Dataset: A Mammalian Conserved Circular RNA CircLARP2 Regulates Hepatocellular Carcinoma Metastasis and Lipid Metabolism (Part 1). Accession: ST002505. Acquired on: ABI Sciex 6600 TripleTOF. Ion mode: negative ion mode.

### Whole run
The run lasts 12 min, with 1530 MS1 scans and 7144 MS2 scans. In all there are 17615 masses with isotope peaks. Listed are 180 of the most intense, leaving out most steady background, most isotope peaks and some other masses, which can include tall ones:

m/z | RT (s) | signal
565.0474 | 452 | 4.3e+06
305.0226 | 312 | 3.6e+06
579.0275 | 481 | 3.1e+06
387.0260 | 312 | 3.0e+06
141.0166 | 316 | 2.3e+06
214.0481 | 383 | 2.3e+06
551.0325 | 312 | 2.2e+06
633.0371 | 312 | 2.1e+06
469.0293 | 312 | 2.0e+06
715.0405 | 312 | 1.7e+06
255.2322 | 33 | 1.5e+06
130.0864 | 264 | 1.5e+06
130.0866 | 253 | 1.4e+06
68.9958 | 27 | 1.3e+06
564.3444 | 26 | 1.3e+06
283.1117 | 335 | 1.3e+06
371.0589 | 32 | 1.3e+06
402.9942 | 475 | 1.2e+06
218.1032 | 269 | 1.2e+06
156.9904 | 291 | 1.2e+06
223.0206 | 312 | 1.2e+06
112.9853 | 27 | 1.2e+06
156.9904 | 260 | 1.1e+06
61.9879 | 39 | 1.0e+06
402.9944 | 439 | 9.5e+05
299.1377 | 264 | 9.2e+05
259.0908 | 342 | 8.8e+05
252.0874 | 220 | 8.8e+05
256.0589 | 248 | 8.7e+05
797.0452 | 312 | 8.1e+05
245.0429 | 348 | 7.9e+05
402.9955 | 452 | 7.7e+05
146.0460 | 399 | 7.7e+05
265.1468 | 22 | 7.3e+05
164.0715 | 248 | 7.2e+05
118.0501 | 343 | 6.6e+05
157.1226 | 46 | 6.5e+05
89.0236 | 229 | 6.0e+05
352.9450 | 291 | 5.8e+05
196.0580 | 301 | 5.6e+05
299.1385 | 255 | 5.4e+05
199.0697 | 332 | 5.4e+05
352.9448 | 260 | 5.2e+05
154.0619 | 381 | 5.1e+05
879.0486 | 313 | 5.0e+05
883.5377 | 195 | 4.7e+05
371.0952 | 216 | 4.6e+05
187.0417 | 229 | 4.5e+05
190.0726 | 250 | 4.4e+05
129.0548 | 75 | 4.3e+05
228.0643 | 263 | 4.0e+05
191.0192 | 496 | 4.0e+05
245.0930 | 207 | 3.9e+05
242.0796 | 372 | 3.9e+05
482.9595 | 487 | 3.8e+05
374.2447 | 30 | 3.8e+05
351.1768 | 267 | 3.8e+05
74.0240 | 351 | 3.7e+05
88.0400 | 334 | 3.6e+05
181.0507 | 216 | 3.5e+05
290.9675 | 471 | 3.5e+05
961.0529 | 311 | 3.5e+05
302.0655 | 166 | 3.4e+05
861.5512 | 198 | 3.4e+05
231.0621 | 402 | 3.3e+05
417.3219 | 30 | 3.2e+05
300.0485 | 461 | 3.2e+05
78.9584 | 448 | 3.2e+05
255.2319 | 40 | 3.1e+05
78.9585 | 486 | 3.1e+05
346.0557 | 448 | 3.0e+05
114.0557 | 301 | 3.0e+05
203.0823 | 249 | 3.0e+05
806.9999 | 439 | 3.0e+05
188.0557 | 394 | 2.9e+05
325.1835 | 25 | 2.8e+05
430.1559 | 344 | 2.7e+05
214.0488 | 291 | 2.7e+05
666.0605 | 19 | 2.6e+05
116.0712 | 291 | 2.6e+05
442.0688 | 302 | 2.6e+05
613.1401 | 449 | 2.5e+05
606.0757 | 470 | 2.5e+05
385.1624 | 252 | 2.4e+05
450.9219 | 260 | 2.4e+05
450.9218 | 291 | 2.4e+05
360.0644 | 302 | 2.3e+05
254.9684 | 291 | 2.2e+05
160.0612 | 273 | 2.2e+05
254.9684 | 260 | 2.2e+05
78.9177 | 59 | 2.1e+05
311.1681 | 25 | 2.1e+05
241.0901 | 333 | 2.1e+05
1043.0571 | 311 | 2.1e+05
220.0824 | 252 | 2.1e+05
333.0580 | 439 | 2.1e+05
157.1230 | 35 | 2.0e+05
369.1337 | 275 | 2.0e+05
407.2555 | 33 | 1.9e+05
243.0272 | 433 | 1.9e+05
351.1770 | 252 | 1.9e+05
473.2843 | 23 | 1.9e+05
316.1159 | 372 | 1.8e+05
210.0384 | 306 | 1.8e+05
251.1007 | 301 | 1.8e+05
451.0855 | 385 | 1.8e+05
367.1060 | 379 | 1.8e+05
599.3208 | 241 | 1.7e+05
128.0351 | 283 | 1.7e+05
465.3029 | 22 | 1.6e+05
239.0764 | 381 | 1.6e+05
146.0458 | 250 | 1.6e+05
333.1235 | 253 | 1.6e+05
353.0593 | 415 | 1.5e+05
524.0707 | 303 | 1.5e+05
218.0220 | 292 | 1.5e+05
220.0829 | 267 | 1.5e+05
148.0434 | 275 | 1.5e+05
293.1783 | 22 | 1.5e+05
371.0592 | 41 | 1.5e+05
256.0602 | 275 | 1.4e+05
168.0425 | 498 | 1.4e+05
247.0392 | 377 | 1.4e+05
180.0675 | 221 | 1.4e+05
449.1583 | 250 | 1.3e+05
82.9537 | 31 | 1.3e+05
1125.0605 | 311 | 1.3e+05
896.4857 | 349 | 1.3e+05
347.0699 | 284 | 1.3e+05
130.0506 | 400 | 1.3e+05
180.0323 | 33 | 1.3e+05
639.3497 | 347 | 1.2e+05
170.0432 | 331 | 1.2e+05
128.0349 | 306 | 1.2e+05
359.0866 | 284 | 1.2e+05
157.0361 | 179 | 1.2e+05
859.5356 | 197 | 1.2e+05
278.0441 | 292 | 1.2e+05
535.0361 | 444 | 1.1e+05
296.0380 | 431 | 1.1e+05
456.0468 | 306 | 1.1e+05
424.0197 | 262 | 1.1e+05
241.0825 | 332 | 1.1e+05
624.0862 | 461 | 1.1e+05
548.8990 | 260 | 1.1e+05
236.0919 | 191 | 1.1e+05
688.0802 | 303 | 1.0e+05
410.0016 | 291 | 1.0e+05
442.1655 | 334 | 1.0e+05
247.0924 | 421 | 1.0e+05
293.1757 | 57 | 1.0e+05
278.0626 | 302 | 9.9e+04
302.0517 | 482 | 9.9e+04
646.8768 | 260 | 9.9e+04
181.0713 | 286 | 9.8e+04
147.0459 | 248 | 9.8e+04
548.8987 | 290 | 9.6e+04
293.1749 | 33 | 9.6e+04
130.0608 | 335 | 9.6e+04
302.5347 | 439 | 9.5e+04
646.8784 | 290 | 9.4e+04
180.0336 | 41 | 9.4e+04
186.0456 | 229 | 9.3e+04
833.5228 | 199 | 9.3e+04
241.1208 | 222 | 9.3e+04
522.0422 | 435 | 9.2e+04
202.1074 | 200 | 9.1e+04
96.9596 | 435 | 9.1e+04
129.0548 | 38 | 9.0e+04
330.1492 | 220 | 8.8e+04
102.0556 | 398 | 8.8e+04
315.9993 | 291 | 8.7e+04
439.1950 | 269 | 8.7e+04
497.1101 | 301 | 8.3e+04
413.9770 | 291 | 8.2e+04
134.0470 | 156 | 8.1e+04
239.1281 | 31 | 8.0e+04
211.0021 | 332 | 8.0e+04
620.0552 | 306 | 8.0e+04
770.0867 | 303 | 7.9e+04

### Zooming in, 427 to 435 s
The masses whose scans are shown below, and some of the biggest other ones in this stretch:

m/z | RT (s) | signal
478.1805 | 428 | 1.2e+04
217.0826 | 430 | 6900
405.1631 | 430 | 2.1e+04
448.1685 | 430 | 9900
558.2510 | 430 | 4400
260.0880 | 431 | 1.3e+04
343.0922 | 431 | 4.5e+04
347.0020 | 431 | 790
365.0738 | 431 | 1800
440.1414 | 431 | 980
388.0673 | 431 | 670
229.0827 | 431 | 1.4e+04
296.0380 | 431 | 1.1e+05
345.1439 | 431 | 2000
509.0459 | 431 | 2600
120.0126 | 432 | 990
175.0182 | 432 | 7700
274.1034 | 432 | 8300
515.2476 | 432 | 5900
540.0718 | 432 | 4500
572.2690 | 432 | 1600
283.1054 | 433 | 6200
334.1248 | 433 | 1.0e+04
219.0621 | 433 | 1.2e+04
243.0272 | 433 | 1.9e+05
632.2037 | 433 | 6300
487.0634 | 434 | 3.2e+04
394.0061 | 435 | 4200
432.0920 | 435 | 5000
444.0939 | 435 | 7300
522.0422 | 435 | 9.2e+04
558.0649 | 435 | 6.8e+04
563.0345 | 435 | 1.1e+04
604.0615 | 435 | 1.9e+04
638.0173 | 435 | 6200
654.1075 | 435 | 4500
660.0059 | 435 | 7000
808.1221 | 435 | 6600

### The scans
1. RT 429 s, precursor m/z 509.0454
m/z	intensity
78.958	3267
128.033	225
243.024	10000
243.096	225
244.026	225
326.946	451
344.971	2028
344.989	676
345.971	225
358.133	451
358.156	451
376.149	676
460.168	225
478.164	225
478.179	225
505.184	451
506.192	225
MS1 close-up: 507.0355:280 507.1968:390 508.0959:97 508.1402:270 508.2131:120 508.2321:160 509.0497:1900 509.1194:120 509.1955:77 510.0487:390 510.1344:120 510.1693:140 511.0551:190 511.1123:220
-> Formula candidates: C16H18N2O15P- 0.09.

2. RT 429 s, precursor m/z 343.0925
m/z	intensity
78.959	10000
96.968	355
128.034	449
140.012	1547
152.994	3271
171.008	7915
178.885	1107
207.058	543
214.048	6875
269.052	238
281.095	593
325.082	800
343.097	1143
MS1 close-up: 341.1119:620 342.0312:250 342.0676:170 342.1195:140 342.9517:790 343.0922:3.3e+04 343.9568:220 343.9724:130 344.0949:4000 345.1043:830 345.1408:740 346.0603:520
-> C10H20N2O9P-; most likely C10H21N2O9P as [M-H]-. No structure assigned. Confidence 0.97.
Ranked candidates for C10H21N2O9P [M-H]-: NC(CCC(=O)NCCOP(=O)(O)OCC(O)CO)C(=O)O (in silico) 0.20; NC(=O)CCC(NCCOP(=O)(O)OCC(O)CO)C(=O)O (in silico) 0.03; something else 0.77
Assigned peaks: 78.959 = O3P-; 128.034 = C5H6NO3-; 140.012 = C2H7NO4P-; 214.048 = C5H13NO6P-; 325.082 = C10H18N2O8P- loss of H2O

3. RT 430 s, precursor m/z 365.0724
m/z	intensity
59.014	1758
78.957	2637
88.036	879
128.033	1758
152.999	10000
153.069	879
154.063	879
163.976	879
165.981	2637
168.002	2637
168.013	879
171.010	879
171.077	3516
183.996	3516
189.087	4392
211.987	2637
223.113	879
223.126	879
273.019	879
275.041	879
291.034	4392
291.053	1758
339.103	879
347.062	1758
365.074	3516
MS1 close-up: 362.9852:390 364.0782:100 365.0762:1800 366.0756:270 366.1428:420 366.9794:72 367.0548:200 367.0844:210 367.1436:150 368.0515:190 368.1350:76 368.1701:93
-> Elutes with scan 2, and together they fit one molecule, C10H21N2O9P, as [M-H]- there and [M+Na-2H]- here. So this ion is probably C10H19N2NaO9P-.
Assigned peaks: 59.014 = C2H3O2-; 128.033 = C3H7NNaO3-; 163.976 = C3H3NO5P-; 171.077 = C7H11N2O3-; 291.053 = C10H14NO7P-•; 347.062 = C10H17N2NaO8P- loss of H2O; 365.074 = C10H19N2NaO9P- (precursor)

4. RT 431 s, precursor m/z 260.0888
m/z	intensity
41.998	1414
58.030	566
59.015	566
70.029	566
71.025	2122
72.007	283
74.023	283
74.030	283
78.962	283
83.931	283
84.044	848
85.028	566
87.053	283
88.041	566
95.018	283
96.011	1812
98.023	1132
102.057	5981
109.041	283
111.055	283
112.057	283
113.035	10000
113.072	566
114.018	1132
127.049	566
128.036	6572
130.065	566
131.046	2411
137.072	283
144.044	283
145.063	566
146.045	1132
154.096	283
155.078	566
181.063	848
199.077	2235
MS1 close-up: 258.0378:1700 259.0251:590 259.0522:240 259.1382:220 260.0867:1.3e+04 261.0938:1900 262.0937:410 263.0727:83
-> Composition C9H14N3O6-; not identified further. Confidence 1.00.
Assigned peaks: 41.998 = CNO-; 58.030 = C2H4NO-; 59.015 = C2H3O2-; 70.029 = C3H4NO-; 71.025 = C2H3N2O-; 85.028 = C4H5O2-; 88.041 = C3H6NO2-; 98.023 = C4H4NO2-; 102.057 = C4H8NO2-; 113.035 = C4H5N2O2-; 113.072 = C5H9N2O-; 128.036 = C5H6NO3-; 131.046 = C4H7N2O3-; 146.045 = C5H8NO4-; 181.063 = C8H9N2O3- loss of CH5NO3

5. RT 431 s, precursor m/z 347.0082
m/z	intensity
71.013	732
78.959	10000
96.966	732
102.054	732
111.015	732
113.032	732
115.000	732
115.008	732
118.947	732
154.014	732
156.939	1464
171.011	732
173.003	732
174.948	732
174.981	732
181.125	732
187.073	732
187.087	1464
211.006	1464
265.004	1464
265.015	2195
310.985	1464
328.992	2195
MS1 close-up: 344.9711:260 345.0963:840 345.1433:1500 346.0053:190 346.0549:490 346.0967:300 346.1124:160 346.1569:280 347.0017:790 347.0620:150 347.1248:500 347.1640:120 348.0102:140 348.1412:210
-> Low-mass fragments fit 154.014 C6H4NO4-, 71.013 C3H3O2-.

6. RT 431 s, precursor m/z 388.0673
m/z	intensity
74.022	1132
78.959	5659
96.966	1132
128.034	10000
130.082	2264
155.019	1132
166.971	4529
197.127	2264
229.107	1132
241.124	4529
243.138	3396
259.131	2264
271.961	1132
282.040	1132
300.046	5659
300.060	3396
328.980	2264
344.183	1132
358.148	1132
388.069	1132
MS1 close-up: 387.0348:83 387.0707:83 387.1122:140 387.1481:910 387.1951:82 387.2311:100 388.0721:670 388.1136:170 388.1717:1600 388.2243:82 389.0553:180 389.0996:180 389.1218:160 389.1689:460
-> Unknown.

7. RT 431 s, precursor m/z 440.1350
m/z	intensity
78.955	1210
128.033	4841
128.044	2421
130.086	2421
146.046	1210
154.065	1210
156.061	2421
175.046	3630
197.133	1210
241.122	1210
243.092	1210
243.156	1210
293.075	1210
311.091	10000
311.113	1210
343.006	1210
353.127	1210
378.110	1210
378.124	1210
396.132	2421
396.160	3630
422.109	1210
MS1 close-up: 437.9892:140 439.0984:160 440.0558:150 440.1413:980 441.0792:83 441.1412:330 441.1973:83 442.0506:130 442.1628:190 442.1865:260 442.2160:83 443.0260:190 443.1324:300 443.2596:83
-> [M-H]- of C19H19N7O6: folic acid, Nc1nc(=O)c2nc(CNc3ccc(C(=O)NC(CCC(=O)O)C(=O)O)cc3)cnc2[nH]1, or an isomer much like it. Confidence 1.00.
Ranked candidates for C19H19N7O6 [M-H]-: folic acid, Nc1nc(=O)c2nc(CNc3ccc(C(=O)NC(CCC(=O)O)C(=O)O)cc3)cnc2[nH]1 0.47; Nc1nc2nc(CNc3ccc(C(=O)NC(CCC(=O)O)C(=O)O)cc3)cnc2c(=O)[nH]1 0.04; something else 0.49
Assigned peaks: 154.065 = C11H8N-; 293.075 = C11H11N5O5-•; 353.127 = C18H17N4O4- loss of CHN3O2; 378.110 = C18H14N6O4-•

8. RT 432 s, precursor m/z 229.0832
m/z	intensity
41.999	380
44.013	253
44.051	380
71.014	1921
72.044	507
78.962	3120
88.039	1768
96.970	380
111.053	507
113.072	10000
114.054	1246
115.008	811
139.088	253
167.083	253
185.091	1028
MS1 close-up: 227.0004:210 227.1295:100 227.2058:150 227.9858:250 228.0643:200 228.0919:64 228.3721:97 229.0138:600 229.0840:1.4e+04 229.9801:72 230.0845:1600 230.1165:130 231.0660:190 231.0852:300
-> Tentatively H-Pro-Asp-OH, O=C(O)CC(NC(=O)C1CCCN1)C(=O)O or a related isomer (C9H14N2O5, [M-H]-). Confidence 0.54.
Assigned peaks: 71.014 = C3H3O2-; 72.044 = C3H6NO-; 113.072 = C5H9N2O-

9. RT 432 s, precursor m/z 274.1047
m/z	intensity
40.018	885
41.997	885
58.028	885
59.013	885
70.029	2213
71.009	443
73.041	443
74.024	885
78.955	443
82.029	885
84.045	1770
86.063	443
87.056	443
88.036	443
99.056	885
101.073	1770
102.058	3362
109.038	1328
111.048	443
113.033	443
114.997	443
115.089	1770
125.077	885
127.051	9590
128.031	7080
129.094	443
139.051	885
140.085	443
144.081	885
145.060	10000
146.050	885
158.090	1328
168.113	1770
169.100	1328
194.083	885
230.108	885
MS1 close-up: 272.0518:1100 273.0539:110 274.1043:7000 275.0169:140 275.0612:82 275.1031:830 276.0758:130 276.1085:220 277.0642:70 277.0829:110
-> C10H16N3O6-; most likely C10H17N3O6 as [M-H]-. No structure assigned.

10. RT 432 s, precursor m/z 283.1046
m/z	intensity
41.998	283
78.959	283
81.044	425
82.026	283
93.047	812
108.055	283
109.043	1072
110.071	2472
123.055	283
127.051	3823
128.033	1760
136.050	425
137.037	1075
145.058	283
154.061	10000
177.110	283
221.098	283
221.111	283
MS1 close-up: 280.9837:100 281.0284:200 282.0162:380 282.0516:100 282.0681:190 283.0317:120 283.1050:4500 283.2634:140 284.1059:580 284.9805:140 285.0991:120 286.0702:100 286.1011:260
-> C11H15N4O5-; most likely C11H16N4O5 as [M-H]-. No structure assigned. Confidence 0.99.
Ranked candidates for C11H16N4O5 [M-H]-: gamma-Glu-His, NC(CCC(=O)NC(Cc1cnc[nH]1)C(=O)O)C(=O)O 0.50; something else 0.50
Assigned peaks: 93.047 = C5H5N2-; 127.051 = C5H7N2O2-; 154.061 = C6H8N3O2-

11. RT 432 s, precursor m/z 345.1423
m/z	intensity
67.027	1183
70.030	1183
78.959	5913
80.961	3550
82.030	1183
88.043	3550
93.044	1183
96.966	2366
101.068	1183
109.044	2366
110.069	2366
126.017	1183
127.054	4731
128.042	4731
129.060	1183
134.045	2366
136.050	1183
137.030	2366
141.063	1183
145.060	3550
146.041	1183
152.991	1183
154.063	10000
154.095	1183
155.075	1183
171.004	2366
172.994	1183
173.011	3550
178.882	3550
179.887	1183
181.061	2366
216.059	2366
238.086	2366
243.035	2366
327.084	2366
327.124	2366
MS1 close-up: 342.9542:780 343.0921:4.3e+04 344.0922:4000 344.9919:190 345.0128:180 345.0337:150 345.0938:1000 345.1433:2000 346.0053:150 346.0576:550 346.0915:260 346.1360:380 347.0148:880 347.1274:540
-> Ion formula probably C13H21N4O7-. This ion alone may not settle the call.

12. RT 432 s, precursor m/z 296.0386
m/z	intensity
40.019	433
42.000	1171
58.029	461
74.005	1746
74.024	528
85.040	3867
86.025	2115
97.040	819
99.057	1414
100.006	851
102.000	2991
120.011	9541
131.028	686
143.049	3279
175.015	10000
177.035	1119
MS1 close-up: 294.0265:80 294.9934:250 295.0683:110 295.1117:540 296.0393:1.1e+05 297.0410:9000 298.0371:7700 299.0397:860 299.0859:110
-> [M-H]- of C8H15N3O5S2; probably Cystinylglycine, NC(CSSCC(N)C(=O)NCC(=O)O)C(=O)O or a near isomer.

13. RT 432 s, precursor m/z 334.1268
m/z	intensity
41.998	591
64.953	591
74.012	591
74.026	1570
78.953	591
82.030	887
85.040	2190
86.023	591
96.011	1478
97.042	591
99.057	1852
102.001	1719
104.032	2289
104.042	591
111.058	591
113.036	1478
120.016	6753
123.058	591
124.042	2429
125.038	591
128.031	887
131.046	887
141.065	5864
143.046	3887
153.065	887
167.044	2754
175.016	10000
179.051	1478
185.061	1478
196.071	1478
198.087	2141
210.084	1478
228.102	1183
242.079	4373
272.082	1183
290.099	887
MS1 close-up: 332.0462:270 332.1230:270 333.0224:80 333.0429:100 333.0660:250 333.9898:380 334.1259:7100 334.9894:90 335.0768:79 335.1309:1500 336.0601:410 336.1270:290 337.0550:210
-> Elutes with scan 9, and the two masses fit one molecule, C10H17N3O6, as [M-H]- there and [M+CH3COO]- here. Without that clue: Low-mass fragments fit 99.057 C4H7N2O-, 85.040 C3H5N2O-, 82.030 C4H4NO-, 74.026 C2H4NO2-. Commonly read as 74.026 (glycinate), though other structures fit.

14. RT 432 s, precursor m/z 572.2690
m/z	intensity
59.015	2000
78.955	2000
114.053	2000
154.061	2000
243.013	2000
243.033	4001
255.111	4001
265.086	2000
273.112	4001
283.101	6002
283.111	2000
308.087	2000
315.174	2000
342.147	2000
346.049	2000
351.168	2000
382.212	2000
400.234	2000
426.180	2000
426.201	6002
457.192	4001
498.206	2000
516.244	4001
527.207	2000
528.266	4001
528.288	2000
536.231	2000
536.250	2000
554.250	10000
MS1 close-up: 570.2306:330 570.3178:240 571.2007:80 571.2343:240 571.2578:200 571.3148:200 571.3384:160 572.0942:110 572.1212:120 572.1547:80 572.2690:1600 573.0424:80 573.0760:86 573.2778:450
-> Neutral losses: 2 H2O to 536.250, C2H7N to 527.207. Low-mass fragments fit 59.015 C2H3O2-.

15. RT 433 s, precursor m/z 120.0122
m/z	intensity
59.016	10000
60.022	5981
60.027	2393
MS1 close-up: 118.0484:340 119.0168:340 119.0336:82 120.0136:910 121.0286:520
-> Ion formula probably C3H6NO2S-. Much of the strong signal is not assigned to this ion.

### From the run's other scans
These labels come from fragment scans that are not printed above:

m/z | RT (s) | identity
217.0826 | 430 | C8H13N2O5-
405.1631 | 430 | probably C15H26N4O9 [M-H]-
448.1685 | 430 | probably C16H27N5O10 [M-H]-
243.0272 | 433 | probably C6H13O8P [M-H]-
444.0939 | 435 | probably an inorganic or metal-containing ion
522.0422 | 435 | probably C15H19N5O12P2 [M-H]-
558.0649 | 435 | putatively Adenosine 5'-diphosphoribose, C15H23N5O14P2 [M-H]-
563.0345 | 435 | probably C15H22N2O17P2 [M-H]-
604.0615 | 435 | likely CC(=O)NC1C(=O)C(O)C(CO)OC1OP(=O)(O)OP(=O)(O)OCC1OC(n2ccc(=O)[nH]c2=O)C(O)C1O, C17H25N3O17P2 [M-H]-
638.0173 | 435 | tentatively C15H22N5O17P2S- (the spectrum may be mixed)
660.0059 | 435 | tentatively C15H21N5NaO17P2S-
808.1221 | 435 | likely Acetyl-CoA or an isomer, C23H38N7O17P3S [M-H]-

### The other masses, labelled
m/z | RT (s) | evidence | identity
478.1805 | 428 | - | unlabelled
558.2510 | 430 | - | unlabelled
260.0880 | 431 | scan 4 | C9H14N3O6-
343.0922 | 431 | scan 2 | probably C10H21N2O9P [M-H]-
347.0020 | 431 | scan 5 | unlabelled
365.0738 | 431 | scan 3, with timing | probably [M+Na-2H]- of the molecule that gives 343.0922 (C10H21N2O9P)
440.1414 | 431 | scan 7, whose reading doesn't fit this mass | unlabelled
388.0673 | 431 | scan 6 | unlabelled
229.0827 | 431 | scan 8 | tentatively H-Pro-Asp-OH or an isomer, C9H14N2O5 [M-H]-
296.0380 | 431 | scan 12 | likely Cystinylglycine or an isomer, C8H15N3O5S2 [M-H]-
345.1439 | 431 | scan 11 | tentatively C13H21N4O7-
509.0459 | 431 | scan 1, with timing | probably [2M+Na-2H]- of the molecule that gives 243.0272 (C6H13O8P)
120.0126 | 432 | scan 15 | tentatively C3H6NO2S- (the spectrum may be mixed)
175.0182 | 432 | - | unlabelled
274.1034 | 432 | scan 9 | probably C10H17N3O6 [M-H]-
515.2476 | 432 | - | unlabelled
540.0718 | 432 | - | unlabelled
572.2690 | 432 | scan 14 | unlabelled
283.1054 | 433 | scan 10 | probably C11H16N4O5 [M-H]-
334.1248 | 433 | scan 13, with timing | probably [M+CH3COO]- of the molecule that gives 274.1034 (C10H17N3O6)
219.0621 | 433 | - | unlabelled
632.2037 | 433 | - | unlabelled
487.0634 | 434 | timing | probably [2M-H]- of the molecule that gives 243.0272 (C6H13O8P)
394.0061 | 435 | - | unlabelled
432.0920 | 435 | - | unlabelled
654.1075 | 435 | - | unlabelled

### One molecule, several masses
- At 431 s, 2 masses probably come from one molecule, C10H21N2O9P: 343.0922 [M-H]- and 365.0738 [M+Na-2H]-.
- At 432 s, 2 masses probably come from one molecule, C10H17N3O6: 274.1034 [M-H]- and 334.1248 [M+CH3COO]-.
- At 433 s, 3 masses probably come from one molecule, C6H13O8P: 243.0272 [M-H]-, 487.0634 [2M-H]- and 509.0459 [2M+Na-2H]-.